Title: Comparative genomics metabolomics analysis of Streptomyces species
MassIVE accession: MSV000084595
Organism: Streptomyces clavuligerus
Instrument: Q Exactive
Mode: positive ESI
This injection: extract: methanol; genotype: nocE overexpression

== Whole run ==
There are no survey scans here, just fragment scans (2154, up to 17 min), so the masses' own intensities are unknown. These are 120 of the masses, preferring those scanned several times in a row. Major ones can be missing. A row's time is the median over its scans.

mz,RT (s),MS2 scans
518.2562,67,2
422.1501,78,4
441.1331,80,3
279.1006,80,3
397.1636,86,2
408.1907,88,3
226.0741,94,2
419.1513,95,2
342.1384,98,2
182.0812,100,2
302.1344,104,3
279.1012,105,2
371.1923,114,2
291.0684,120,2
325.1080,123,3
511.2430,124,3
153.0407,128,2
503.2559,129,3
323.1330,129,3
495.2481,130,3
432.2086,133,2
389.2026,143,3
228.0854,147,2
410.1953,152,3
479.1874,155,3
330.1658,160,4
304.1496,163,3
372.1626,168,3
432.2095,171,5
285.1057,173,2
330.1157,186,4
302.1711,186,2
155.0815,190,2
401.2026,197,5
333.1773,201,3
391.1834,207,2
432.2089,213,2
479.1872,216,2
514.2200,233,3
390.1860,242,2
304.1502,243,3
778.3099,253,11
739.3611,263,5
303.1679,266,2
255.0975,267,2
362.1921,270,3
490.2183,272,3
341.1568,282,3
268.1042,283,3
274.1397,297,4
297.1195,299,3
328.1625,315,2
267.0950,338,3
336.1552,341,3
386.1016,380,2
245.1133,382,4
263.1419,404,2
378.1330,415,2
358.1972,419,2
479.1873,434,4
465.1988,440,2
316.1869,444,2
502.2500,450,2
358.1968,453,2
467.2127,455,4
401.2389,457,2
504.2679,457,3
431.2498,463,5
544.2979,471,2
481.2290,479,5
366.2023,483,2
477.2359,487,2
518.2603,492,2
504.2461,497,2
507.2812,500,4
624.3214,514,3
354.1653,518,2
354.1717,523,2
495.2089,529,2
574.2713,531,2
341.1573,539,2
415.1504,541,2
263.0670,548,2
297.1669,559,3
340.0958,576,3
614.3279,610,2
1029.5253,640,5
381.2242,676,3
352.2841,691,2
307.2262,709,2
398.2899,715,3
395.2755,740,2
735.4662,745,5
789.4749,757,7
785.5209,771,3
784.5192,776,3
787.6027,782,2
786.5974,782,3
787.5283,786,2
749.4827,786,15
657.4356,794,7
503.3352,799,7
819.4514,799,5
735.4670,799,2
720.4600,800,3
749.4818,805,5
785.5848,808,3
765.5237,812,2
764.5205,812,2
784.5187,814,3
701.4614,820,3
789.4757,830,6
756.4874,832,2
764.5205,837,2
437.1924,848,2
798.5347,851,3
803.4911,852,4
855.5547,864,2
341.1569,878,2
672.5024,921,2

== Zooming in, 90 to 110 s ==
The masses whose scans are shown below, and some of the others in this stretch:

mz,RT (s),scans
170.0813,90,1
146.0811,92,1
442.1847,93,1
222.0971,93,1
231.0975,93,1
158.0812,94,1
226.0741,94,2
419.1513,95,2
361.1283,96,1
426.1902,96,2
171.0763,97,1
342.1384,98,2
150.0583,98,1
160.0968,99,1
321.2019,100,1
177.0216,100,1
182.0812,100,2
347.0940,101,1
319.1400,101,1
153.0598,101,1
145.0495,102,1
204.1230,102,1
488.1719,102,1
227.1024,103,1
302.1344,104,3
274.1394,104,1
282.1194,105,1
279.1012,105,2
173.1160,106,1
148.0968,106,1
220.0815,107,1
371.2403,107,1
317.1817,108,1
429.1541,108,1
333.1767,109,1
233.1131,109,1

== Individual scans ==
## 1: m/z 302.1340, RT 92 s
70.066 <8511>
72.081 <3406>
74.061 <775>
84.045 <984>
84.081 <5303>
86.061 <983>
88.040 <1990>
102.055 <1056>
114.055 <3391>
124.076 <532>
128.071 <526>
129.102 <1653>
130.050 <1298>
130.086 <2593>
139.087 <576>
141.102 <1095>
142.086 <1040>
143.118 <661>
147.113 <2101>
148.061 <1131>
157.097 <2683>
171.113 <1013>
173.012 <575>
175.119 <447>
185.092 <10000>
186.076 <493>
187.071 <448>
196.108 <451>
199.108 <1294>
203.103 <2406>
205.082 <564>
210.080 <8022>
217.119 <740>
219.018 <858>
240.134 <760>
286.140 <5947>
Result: Ion C12H20N3O6+, likely [M+H]+ of C12H19N3O6; structure open.
Annotated peaks: 70.066 = C4H8N+; 72.081 = C4H10N+; 74.061 = C3H8NO+; 84.045 = C4H6NO+; 84.081 = C5H10N+; 86.061 = C4H8NO+; 88.040 = C3H6NO2+; 102.055 = C4H8NO2+; 114.055 = C5H8NO2+; 124.076 = C7H10NO+; 128.071 = C6H10NO2+; 129.102 = C6H13N2O+; 130.050 = C5H8NO3+; 130.086 = C6H12NO2+; 139.087 = C7H11N2O+; 141.102 = C7H13N2O+; 142.086 = C7H12NO2+; 143.118 = C7H15N2O+; 147.113 = C6H15N2O2+; 148.061 = C5H10NO4+; 157.097 = C7H13N2O2+; 171.113 = C8H15N2O2+; 185.092 = C8H13N2O3+; 186.076 = C8H12NO4+; 187.071 = C7H11N2O4+; 196.108 = C9H14N3O2+; 199.108 = C9H15N2O3+; 203.103 = C8H15N2O4+; 205.082 = C7H13N2O5+; 217.119 = C9H17N2O4+; 240.134 = C11H18N3O3+

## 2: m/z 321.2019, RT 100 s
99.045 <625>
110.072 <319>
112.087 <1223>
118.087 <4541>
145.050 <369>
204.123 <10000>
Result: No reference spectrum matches. Tentative formulas, best first: C14H29N2O6+ 0.40. By mass alone: 118.087 C5H12NO2+, 112.087 C5H10N3+, 99.045 C5H7O2+.

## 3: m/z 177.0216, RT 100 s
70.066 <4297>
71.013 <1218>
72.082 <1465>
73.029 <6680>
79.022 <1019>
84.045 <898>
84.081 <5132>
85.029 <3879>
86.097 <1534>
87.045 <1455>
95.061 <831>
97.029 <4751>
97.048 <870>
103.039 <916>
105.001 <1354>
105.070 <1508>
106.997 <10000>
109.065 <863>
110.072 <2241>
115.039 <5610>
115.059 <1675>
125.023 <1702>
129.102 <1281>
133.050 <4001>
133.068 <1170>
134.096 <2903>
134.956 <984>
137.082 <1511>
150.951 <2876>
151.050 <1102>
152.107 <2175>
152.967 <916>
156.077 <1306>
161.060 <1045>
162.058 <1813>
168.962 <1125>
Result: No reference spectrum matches. No formula scored well. By mass alone: 115.039 C5H7O3+, 103.039 C4H7O3+, 97.029 C5H5O2+, 87.045 C4H7O2+, 85.029 C4H5O2+, 73.029 C3H5O2+, 71.013 C3H3O2+.

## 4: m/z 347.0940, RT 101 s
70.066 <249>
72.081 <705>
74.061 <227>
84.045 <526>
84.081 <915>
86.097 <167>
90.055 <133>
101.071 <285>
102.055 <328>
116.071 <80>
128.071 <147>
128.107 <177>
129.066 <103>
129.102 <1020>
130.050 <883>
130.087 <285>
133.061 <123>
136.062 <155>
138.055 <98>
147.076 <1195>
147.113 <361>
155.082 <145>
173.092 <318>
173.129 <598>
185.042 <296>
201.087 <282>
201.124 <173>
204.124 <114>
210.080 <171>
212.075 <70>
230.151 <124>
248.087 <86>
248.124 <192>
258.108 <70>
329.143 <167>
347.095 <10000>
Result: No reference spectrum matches. No formula scored well. Mass differences fit C6H10O5 to 185.042. By mass alone: 147.076 C5H11N2O3+, 138.055 C7H8NO2+, 136.062 C5H6N5+, 130.087 C6H12NO2+, 130.050 C5H8NO3+, 129.102 C6H13N2O+, 129.066 C5H9N2O2+, 128.107 C7H14NO+, 128.071 C6H10NO2+, 116.071 C5H10NO2+, 102.055 C4H8NO2+, 101.071 C4H9N2O+, 90.055 C3H8NO2+, 86.097 C5H12N+, 84.081 C5H10N+, 84.045 C4H6NO+, 74.061 C3H8NO+, 72.081 C4H10N+, 70.066 C4H8N+. Possible markers: 84.081 (lysine or pipecolate immonium), 84.045 (glutamate or glutamine fragment), 70.066 (proline immonium).

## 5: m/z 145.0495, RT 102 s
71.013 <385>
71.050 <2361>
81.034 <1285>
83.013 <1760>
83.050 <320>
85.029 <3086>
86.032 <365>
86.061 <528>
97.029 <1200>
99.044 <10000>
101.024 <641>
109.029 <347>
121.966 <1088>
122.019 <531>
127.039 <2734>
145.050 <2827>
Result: Composition C6H9O4+; not identified further.
Annotated peaks: 71.050 = C4H7O+; 81.034 = C5H5O+; 83.013 = C4H3O2+; 85.029 = C4H5O2+; 97.029 = C5H5O2+; 99.044 = C5H7O2+; 101.024 = C4H5O3+; 127.039 = C6H7O3+; 145.050 = C6H9O4+ (precursor)

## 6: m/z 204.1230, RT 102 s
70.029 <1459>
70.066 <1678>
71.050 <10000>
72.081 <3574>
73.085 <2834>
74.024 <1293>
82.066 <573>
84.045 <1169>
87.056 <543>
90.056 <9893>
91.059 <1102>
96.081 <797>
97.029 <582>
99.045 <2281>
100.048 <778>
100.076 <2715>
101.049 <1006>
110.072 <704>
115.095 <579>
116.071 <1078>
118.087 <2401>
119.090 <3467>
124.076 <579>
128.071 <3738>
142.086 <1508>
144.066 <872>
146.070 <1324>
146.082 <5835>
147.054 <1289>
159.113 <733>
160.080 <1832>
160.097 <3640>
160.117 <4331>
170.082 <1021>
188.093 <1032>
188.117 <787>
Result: Composition C9H18NO4+; not identified further.
Annotated peaks: 70.029 = C3H4NO+; 70.066 = C4H8N+; 71.050 = C4H7O+; 72.081 = C4H10N+; 74.024 = C2H4NO2+; 82.066 = C5H8N+; 84.045 = C4H6NO+; 90.056 = C3H8NO2+; 96.081 = C6H10N+; 97.029 = C5H5O2+; 99.045 = C5H7O2+; 100.076 = C5H10NO+; 116.071 = C5H10NO2+; 118.087 = C5H12NO2+; 124.076 = C7H10NO+; 128.071 = C6H10NO2+; 142.086 = C7H12NO2+; 144.066 = C6H10NO3+; 146.082 = C6H12NO3+; 160.097 = C7H14NO3+; 170.082 = C8H12NO3+

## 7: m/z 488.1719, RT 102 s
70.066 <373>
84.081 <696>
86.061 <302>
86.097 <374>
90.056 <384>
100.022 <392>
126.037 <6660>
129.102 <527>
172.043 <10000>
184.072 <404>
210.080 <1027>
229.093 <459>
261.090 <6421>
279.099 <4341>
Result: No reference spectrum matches. No formula scored well. By mass alone: 129.102 C6H13N2O+, 84.081 C5H10N+.

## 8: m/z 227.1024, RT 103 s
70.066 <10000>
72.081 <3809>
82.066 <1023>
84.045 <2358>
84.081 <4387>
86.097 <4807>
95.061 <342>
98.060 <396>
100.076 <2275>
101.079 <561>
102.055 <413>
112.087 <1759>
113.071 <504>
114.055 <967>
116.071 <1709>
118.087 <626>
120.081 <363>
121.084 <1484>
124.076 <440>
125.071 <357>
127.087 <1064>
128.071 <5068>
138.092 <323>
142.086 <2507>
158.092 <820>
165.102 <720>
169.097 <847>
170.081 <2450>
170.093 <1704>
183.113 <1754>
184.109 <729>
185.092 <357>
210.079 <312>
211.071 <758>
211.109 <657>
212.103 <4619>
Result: Ion C10H15N2O4+, likely [M+H]+ of C10H14N2O4; structure open. Class: Carboxylic acids and derivatives.
Annotated peaks: 70.066 = C4H8N+; 72.081 = C4H10N+; 82.066 = C5H8N+; 84.045 = C4H6NO+; 84.081 = C5H10N+; 86.097 = C5H12N+; 100.076 = C5H10NO+; 102.055 = C4H8NO2+; 113.071 = C5H9N2O+; 114.055 = C5H8NO2+; 116.071 = C5H10NO2+; 118.087 = C5H12NO2+; 124.076 = C7H10NO+; 127.087 = C6H11N2O+; 128.071 = C6H10NO2+; 142.086 = C7H12NO2+; 165.102 = C9H13N2O+; 169.097 = C8H13N2O2+; 170.081 = C8H12NO3+; 183.113 = C9H15N2O2+; 211.071 = C9H11N2O4+

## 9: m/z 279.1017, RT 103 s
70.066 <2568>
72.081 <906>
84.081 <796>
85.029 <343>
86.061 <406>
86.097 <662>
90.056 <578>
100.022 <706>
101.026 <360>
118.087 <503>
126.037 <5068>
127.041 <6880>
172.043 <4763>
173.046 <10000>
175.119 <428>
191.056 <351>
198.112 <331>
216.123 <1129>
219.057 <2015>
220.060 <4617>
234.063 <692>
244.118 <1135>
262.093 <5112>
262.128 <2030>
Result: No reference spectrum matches. No formula scored well. By mass alone: 118.087 C5H12NO2+, 90.056 C3H8NO2+, 86.097 C5H12N+, 84.081 C5H10N+, 72.081 C4H10N+, 70.066 C4H8N+. Possible markers: 70.066 (proline immonium).

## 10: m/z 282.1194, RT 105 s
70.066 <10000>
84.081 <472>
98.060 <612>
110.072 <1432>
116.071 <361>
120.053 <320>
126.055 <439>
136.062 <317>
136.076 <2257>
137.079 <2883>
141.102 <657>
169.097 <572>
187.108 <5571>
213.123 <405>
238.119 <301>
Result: Ion C11H16N5O4+, likely [M+H]+ of C11H15N5O4; structure open.
Annotated peaks: 70.066 = C4H8N+; 84.081 = C5H10N+; 98.060 = C5H8NO+; 110.072 = C5H8N3+; 126.055 = C6H8NO2+; 136.076 = C8H10NO+; 141.102 = C7H13N2O+; 169.097 = C8H13N2O2+; 187.108 = C8H15N2O3+

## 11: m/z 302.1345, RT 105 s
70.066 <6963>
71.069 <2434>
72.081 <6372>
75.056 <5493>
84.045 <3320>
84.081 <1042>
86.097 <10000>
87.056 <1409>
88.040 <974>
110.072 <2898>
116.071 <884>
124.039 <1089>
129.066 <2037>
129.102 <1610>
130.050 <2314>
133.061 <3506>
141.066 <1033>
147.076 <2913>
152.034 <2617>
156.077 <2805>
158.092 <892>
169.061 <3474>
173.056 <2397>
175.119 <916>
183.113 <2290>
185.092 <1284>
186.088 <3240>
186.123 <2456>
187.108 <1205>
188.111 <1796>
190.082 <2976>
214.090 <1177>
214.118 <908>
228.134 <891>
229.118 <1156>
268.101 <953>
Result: Best ion formula, uncertain: C12H20N3O6+.
Possible structures for C12H19N3O6 [M+H]+ (probability): Glypromate, NCC(=O)N1CCCC1C(=O)NC(CCC(=O)O)C(=O)O (25%); Gly-Glu-Pro, NCC(=O)NC(CCC(=O)O)C(=O)N1CCCC1C(=O)O (9%); Glu-Pro-Gly, NC(CCC(=O)O)C(=O)N1CCCC1C(=O)NCC(=O)O (6%); other (60%)
Annotated peaks: 70.066 = C4H8N+; 72.081 = C4H10N+; 75.056 = C2H7N2O+; 84.045 = C4H6NO+; 84.081 = C5H10N+; 86.097 = C5H12N+; 87.056 = C3H7N2O+; 88.040 = C3H6NO2+; 110.072 = C5H8N3+; 116.071 = C5H10NO2+; 124.039 = C6H6NO2+; 129.066 = C5H9N2O2+; 129.102 = C6H13N2O+; 130.050 = C5H8NO3+; 133.061 = C4H9N2O3+; 141.066 = C6H9N2O2+; 147.076 = C5H11N2O3+; 152.034 = C7H6NO3+; 156.077 = C6H10N3O2+; 158.092 = C6H12N3O2+; 169.061 = C7H9N2O3+; 173.056 = C6H9N2O4+; 183.113 = C9H15N2O2+; 185.092 = C8H13N2O3+; 186.088 = C7H12N3O3+; 186.123 = C8H16N3O2+; 187.108 = C8H15N2O3+; 190.082 = C6H12N3O4+; 214.118 = C9H16N3O3+; 228.134 = C10H18N3O3+; 229.118 = C10H17N2O4+

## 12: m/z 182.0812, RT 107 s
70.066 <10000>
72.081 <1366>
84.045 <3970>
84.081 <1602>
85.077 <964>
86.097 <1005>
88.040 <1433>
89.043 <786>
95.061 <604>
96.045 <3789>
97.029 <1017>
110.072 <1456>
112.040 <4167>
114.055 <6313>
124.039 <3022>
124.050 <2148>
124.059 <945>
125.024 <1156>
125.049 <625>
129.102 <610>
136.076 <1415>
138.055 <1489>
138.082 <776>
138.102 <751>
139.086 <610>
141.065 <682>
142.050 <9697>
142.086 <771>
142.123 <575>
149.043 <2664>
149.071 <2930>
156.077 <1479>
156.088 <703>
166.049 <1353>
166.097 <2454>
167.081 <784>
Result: Composition C9H12NO3+; not identified further.
Annotated peaks: 70.066 = C4H8N+; 84.045 = C4H6NO+; 84.081 = C5H10N+; 88.040 = C3H6NO2+; 96.045 = C5H6NO+; 97.029 = C5H5O2+; 112.040 = C5H6NO2+; 114.055 = C5H8NO2+; 124.039 = C6H6NO2+; 125.024 = C6H5O3+; 136.076 = C8H10NO+; 138.055 = C7H8NO2+; 142.050 = C6H8NO3+; 166.049 = C8H8NO3+

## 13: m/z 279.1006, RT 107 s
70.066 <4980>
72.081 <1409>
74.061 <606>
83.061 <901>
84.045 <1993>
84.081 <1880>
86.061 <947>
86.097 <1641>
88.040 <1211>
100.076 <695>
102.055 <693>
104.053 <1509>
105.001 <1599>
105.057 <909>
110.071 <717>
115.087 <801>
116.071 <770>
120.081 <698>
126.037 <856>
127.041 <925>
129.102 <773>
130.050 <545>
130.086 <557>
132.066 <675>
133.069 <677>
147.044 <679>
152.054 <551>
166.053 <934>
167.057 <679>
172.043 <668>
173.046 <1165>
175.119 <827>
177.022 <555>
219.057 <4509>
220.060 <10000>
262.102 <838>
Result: Best ion formula, uncertain: C10H19N2O5S+. The call may need more than this one scan.
Possible structures for C10H18N2O5S [M+H]+ (probability): Met-Glu, CSCCC(N)C(=O)NC(CCC(=O)O)C(=O)O (28%); other (72%)
Annotated peaks: 70.066 = C4H8N+; 72.081 = C4H10N+; 74.061 = C3H8NO+; 83.061 = C4H7N2+; 84.045 = C4H6NO+; 84.081 = C5H10N+; 86.061 = C4H8NO+; 86.097 = C5H12N+; 88.040 = C3H6NO2+; 100.076 = C5H10NO+; 102.055 = C4H8NO2+; 104.053 = C4H10NS+; 105.001 = C3H5O2S+; 115.087 = C5H11N2O+; 116.071 = C5H10NO2+; 120.081 = C8H10N+; 126.037 = C6H8NS+; 129.102 = C6H13N2O+; 130.050 = C5H8NO3+; 130.086 = C6H12NO2+; 132.066 = C5H10NO3+; 133.069 = C6H13OS+; 147.044 = C9H7O2+; 166.053 = C5H12NO3S+; 172.043 = C7H10NO2S+; 177.022 = C6H9O4S+

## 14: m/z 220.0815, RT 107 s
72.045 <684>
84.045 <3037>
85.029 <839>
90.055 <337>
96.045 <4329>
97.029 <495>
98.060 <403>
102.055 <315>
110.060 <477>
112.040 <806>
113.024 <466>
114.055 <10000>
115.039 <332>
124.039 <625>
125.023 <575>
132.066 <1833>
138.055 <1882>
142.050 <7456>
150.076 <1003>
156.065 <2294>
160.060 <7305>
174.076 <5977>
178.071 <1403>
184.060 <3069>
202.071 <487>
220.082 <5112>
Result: Composition C8H14NO6+; not identified further. Class: Carboxylic acids and derivatives.
Annotated peaks: 72.045 = C3H6NO+; 84.045 = C4H6NO+; 85.029 = C4H5O2+; 96.045 = C5H6NO+; 97.029 = C5H5O2+; 98.060 = C5H8NO+; 110.060 = C6H8NO+; 112.040 = C5H6NO2+; 113.024 = C5H5O3+; 114.055 = C5H8NO2+; 124.039 = C6H6NO2+; 125.023 = C6H5O3+; 132.066 = C5H10NO3+; 138.055 = C7H8NO2+; 142.050 = C6H8NO3+; 150.076 = C5H12NO4+; 156.065 = C7H10NO3+; 160.060 = C6H10NO4+; 174.076 = C7H12NO4+; 178.071 = C6H12NO5+; 184.060 = C8H10NO4+; 202.071 = C8H12NO5+; 220.082 = C8H14NO6+ (precursor)

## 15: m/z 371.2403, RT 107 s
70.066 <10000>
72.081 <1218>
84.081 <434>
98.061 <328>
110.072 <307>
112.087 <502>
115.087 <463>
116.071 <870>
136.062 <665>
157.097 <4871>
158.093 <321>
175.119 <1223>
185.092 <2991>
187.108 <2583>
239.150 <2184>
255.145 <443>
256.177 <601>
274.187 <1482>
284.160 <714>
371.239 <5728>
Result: Ion C16H31N6O4+, likely [M+H]+ of C16H30N6O4; structure open.
Annotated peaks: 70.066 = C4H8N+; 72.081 = C4H10N+; 84.081 = C5H10N+; 112.087 = C5H10N3+; 115.087 = C5H11N2O+; 116.071 = C5H10NO2+; 136.062 = C5H6N5+; 157.097 = C7H13N2O2+; 175.119 = C6H15N4O2+; 185.092 = C8H13N2O3+; 187.108 = C8H15N2O3+; 239.150 = C11H19N4O2+; 255.145 = C11H19N4O3+; 256.177 = C11H22N5O2+; 274.187 = C11H24N5O3+; 284.160 = C13H22N3O4+; 371.239 = C16H31N6O4+ (precursor)

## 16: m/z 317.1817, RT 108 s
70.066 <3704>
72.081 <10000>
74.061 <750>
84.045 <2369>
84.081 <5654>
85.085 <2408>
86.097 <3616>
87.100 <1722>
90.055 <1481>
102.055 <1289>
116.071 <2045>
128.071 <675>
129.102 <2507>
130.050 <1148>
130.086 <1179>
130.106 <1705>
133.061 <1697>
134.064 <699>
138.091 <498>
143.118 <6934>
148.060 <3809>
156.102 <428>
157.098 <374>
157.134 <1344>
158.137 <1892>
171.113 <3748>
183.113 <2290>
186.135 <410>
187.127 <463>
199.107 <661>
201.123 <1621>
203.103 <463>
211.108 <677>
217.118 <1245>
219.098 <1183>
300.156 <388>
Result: Best ion formula, uncertain: C13H25N4O5+.
Annotated peaks: 70.066 = C4H8N+; 72.081 = C4H10N+; 74.061 = C3H8NO+; 84.045 = C4H6NO+; 84.081 = C5H10N+; 86.097 = C5H12N+; 90.055 = C3H8NO2+; 102.055 = C4H8NO2+; 116.071 = C5H10NO2+; 128.071 = C6H10NO2+; 129.102 = C6H13N2O+; 130.050 = C5H8NO3+; 130.086 = C6H12NO2+; 133.061 = C4H9N2O3+; 138.091 = C8H12NO+; 143.118 = C7H15N2O+; 148.060 = C5H10NO4+; 156.102 = C8H14NO2+; 157.134 = C8H17N2O+; 171.113 = C8H15N2O2+; 183.113 = C9H15N2O2+; 201.123 = C9H17N2O3+; 203.103 = C8H15N2O4+; 211.108 = C10H15N2O3+; 217.118 = C9H17N2O4+; 219.098 = C8H15N2O5+

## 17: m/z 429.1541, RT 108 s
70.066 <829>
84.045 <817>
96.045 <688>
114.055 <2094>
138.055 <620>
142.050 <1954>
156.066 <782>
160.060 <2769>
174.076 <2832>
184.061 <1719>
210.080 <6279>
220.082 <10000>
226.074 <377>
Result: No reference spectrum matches. No formula scored well. By mass alone: 156.066 C7H10NO3+, 142.050 C6H8NO3+, 138.055 C7H8NO2+, 114.055 C5H8NO2+, 96.045 C5H6NO+, 84.045 C4H6NO+, 70.066 C4H8N+.

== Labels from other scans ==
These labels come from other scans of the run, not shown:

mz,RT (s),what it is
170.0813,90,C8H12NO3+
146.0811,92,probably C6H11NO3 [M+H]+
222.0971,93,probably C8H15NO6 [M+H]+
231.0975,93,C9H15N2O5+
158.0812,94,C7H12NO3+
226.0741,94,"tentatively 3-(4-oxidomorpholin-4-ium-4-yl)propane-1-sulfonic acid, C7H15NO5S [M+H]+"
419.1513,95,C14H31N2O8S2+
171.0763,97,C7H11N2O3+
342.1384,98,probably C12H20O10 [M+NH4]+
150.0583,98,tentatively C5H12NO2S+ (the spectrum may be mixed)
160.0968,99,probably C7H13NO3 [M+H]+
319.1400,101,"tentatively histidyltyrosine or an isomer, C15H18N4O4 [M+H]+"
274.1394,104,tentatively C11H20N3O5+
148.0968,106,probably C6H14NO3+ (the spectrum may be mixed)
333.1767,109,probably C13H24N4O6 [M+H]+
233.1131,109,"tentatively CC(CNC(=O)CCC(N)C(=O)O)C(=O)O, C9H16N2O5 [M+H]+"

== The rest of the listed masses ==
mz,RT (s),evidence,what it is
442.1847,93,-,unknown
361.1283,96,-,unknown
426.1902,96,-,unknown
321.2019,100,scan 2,unknown
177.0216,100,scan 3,unknown
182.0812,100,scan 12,C9H12NO3+
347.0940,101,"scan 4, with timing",probably [M+Na]+ of the molecule that gives 342.1384 (C12H20O10)
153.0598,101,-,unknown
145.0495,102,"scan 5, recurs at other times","C6H9O4+ (perhaps background, or a peak's tail)"
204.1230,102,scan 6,C9H18NO4+
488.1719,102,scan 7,unknown
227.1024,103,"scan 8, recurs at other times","probably C10H14N2O4 [M+H]+ (perhaps background, or a peak's tail)"
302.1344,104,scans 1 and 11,probably C12H19N3O6 [M+H]+
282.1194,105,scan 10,probably C11H15N5O4 [M+H]+
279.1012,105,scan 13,tentatively C10H19N2O5S+
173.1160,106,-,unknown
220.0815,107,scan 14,C8H14NO6+
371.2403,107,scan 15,probably C16H30N6O4 [M+H]+
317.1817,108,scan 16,tentatively C13H25N4O5+
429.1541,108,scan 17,unknown

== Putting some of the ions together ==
- At 98 s, 2 masses probably come from one molecule, C12H20O10: 342.1384 [M+NH4]+ and 347.0940 [M+Na]+.